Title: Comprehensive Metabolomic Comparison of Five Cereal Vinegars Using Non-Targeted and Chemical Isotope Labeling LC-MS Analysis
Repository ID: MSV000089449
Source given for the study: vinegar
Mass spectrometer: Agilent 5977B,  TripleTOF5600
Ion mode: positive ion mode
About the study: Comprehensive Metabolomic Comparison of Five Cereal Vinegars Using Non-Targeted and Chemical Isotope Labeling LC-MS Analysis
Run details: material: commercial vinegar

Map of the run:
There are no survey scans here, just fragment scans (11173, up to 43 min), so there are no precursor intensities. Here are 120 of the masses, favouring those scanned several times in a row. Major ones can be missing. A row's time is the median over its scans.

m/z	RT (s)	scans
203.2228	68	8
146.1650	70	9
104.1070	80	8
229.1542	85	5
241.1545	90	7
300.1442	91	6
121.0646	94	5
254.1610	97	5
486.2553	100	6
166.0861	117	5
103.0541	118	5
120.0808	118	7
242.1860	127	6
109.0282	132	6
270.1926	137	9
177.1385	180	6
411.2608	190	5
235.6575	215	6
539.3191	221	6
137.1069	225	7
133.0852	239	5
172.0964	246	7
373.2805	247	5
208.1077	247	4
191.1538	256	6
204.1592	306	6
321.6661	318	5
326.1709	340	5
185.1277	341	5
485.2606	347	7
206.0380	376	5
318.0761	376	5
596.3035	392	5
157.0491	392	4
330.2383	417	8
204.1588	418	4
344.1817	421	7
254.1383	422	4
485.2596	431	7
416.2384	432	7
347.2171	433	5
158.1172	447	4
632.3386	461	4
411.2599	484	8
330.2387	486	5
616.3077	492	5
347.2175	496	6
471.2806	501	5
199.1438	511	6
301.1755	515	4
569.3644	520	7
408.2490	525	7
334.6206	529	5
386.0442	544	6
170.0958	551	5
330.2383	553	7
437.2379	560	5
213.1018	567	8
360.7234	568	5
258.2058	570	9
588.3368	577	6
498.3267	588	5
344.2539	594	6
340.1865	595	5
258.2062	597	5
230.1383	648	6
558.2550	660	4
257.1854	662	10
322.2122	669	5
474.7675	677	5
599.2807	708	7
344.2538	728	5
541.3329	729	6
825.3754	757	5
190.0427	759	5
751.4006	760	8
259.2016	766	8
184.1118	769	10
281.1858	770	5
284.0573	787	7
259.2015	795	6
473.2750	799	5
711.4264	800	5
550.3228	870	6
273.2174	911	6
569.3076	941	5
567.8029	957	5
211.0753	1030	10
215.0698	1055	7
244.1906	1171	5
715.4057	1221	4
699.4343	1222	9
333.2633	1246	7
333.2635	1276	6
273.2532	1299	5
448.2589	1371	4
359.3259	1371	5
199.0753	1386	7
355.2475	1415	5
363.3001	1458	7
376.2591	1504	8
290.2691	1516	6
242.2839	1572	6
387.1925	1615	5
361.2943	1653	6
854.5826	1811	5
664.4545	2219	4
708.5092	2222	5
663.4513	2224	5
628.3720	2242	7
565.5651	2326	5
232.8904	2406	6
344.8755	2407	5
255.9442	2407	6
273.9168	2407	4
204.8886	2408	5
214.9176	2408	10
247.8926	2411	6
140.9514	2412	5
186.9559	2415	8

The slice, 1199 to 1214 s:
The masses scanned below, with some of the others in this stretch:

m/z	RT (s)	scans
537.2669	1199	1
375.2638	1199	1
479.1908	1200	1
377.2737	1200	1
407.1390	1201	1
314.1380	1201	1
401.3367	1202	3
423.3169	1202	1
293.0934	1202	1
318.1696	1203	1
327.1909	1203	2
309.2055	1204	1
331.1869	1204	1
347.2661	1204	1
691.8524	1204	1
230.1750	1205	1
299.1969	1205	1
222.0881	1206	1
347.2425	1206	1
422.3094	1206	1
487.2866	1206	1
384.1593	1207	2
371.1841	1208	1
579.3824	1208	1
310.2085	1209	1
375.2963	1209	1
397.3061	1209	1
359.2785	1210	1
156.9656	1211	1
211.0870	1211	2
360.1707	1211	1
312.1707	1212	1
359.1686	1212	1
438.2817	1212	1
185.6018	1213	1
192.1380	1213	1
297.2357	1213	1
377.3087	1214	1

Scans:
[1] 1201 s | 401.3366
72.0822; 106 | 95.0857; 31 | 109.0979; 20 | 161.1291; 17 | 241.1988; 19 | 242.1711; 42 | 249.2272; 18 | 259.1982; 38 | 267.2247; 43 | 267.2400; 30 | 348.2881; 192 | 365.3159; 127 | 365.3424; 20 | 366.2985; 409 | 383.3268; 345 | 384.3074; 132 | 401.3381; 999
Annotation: Tentative composition C22H45N2O4+. (p = 0.51).
Fragment ions: 95.0857 C7H11+; 161.1291 C7H17N2O2+; 348.2881 C22H38NO2+ (loss of 2 H2O + NH3); 365.3159 C22H41N2O2+ (loss of 2 H2O); 366.2985 C22H40NO3+ (loss of H2O + NH3); 383.3268 C22H43N2O3+ (loss of H2O); 401.3381 C22H45N2O4+ (precursor)

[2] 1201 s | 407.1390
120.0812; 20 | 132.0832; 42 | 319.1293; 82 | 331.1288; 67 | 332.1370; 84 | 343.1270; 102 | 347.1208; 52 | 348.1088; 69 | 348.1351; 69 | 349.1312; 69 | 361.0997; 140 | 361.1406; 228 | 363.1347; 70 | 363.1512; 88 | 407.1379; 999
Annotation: Mass differences fit CO2 to 363.1512, C2H6O to 361.0997, C2H4O2 to 347.1208. Low-mass fragments fit 120.0812 C8H10N+.

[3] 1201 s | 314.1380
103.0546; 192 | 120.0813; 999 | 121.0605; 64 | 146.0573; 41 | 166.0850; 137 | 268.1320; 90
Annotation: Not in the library, but it fragments like N-lactoyl-phenylalanine (CC(O)C(=O)NC(Cc1ccccc1)C(=O)O) offset by +76.0313 = +C6H4. So [M+H]+ of C18H19NO4. The link is tentative.
Fragment ions: 103.0546 C8H7+; 120.0813 C8H10N+ (loss of C10H10O4); 268.1320 C17H18NO2+ (loss of CH2O2)

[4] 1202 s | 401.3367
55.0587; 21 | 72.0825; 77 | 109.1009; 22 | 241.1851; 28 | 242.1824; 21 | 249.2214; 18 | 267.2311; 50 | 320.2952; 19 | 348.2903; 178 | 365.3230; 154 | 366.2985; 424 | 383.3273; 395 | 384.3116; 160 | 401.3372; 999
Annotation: Tentative composition C22H45N2O4+. (p = 0.51).
Fragment ions: 109.1009 C8H13+; 267.2311 C17H31O2+ (loss of C5H14N2O2); 320.2952 C21H38NO+; 348.2903 C22H38NO2+ (loss of 2 H2O + NH3); 366.2985 C22H40NO3+ (loss of H2O + NH3); 383.3273 C22H43N2O3+ (loss of H2O); 384.3116 C22H42NO4+ (loss of NH3); 401.3372 C22H45N2O4+ (precursor)

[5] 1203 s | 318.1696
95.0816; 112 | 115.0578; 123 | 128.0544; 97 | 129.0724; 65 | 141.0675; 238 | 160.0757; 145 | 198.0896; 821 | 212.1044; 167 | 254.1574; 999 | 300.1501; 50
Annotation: Tentative composition C18H24NO4+. Much of the strong signal is not assigned to this ion.

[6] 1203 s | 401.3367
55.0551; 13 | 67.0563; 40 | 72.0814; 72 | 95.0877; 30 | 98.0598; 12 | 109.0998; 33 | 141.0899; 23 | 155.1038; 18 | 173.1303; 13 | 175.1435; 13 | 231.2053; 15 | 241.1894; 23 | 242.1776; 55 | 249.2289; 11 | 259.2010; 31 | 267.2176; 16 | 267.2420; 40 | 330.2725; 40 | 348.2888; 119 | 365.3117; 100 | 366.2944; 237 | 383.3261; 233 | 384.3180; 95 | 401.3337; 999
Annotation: Mass differences fit H2O to 383.3261. Low-mass fragments fit 72.0814 C4H10N+, 55.0551 C4H7+.

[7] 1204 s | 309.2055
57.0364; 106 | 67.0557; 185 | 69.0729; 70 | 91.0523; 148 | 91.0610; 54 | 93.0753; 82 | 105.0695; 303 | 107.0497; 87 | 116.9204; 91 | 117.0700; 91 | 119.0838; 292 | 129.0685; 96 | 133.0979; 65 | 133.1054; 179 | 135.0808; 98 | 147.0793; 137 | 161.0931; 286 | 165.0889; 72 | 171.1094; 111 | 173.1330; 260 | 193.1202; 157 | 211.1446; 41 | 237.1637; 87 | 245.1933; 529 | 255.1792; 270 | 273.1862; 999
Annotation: Ion C18H29O4+, likely [M+H]+ of C18H28O4; structure open. Much of the strong signal is not assigned to this ion.

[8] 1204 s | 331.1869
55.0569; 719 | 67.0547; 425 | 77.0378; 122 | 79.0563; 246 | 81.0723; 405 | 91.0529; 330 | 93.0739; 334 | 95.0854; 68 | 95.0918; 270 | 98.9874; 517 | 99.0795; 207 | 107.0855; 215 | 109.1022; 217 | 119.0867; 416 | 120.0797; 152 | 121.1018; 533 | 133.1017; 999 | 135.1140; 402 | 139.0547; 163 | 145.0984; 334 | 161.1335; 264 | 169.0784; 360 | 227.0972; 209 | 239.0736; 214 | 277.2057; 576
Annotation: Low-mass fragments fit 161.1335 C12H17+, 133.1017 C10H13+, 121.1018 C9H13+, 119.0867 C9H11+, 109.1022 C8H13+, 107.0855 C8H11+, 95.0854 C7H11+, 67.0547 C5H7+.

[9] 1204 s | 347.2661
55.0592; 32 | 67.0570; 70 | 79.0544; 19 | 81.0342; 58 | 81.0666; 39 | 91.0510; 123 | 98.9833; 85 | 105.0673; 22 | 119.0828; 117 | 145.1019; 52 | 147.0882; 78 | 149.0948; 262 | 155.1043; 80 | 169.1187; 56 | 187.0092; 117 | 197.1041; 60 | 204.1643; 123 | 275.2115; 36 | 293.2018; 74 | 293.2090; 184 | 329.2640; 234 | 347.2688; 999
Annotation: Low-mass fragments fit 145.1019 C11H13+, 81.0342 C5H5O+, 79.0544 C6H7+.

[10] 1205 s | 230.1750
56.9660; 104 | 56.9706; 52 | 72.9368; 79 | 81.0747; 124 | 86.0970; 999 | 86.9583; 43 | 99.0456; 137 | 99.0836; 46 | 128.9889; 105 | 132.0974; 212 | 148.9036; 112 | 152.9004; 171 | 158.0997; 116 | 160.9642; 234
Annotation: Ion C12H24NO3+, likely [M+H]+ of C12H23NO3; structure open. Much of the strong signal is not assigned to this ion.

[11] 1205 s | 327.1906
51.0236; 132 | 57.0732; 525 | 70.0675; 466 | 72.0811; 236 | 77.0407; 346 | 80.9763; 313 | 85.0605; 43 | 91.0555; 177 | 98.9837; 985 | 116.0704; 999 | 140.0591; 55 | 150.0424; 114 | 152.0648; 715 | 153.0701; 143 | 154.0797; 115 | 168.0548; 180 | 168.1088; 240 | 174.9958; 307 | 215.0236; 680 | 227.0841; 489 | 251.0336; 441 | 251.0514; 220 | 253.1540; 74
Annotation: Tentative composition C16H27N2O5+. The call may need more than this one scan. Much of the strong signal is not assigned to this ion.

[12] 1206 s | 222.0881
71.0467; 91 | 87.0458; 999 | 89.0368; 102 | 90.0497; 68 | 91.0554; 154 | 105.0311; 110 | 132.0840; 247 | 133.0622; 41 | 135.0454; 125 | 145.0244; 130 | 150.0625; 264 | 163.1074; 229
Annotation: Low-mass fragments fit 91.0554 C7H7+.

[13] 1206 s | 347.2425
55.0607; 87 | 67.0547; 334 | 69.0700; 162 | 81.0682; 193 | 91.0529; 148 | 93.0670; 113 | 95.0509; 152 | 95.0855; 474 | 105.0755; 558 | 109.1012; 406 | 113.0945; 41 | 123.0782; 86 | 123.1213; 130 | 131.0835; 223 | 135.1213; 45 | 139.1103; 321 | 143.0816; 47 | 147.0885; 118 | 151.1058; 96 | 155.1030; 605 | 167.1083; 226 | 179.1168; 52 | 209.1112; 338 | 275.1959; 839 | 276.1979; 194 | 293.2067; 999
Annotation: Ion C18H35O6+, likely [M+H]+ of C18H34O6; structure open.

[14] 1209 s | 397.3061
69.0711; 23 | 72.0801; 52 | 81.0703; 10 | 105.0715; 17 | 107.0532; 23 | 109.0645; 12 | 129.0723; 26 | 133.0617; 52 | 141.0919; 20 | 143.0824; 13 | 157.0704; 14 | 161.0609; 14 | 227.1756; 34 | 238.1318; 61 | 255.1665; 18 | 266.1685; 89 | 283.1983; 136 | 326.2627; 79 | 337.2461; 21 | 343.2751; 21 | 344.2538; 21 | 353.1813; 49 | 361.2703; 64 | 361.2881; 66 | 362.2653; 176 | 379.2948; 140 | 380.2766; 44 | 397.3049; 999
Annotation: Tentative composition C22H41N2O4+.

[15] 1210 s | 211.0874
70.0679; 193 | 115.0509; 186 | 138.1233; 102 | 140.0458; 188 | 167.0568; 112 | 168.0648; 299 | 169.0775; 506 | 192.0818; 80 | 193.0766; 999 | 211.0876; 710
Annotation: Tentative composition C13H11N2O+. The call may need more than this one scan.

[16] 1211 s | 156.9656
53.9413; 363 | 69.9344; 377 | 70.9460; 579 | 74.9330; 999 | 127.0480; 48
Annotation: Likely inorganic or metal-containing ion. (p = 0.80)

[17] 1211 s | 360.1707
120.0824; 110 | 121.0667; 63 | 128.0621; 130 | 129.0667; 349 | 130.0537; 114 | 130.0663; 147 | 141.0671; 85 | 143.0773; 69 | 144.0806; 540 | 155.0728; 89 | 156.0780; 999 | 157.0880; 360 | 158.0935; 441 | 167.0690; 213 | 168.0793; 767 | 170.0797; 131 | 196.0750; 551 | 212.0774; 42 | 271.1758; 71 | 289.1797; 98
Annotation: Low-mass fragments fit 144.0806 C10H10N+, 130.0663 C9H8N+.

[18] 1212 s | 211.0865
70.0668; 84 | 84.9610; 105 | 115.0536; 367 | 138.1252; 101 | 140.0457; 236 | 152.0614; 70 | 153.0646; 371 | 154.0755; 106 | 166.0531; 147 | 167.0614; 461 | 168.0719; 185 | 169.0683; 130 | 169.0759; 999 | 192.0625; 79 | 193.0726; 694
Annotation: Tentative composition C13H11N2O+. The call may need more than this one scan. (p = 0.62).
Fragment ions: 115.0536 C9H7+ (loss of C4H4N2O); 166.0531 C11H6N2+•; 167.0614 C11H7N2+ (loss of C2H4O); 169.0759 C11H9N2+ (loss of C2H2O)

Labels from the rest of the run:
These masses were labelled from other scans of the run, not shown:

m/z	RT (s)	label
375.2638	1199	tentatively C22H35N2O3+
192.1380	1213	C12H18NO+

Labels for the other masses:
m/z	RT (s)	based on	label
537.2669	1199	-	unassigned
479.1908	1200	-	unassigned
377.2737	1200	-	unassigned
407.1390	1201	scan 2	unassigned
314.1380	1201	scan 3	probably C18H19NO4 [M+H]+
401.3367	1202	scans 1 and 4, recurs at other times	tentatively C22H45N2O4+ (perhaps background, or a peak's tail)
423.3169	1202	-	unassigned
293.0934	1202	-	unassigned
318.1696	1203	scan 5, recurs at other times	tentatively C18H24NO4+ (the spectrum may be mixed) (perhaps background, or a peak's tail)
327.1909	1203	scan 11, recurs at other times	tentatively C16H27N2O5+ (the spectrum may be mixed) (perhaps background, or a peak's tail)
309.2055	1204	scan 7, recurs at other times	probably C18H28O4 [M+H]+ (the spectrum may be mixed) (perhaps background, or a peak's tail)
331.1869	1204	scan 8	unassigned
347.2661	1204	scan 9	unassigned
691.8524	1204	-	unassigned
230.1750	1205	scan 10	probably C12H23NO3 [M+H]+ (the spectrum may be mixed)
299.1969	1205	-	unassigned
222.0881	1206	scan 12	unassigned
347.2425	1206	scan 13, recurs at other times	probably C18H34O6 [M+H]+ (perhaps background, or a peak's tail)
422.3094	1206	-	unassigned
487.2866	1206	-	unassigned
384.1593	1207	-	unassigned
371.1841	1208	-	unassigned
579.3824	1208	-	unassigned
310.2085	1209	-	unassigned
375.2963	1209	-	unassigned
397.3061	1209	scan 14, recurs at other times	tentatively C22H41N2O4+ (perhaps background, or a peak's tail)
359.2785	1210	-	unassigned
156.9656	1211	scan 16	probably an inorganic or metal-containing ion
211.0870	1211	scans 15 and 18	tentatively C13H11N2O+
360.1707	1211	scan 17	unassigned
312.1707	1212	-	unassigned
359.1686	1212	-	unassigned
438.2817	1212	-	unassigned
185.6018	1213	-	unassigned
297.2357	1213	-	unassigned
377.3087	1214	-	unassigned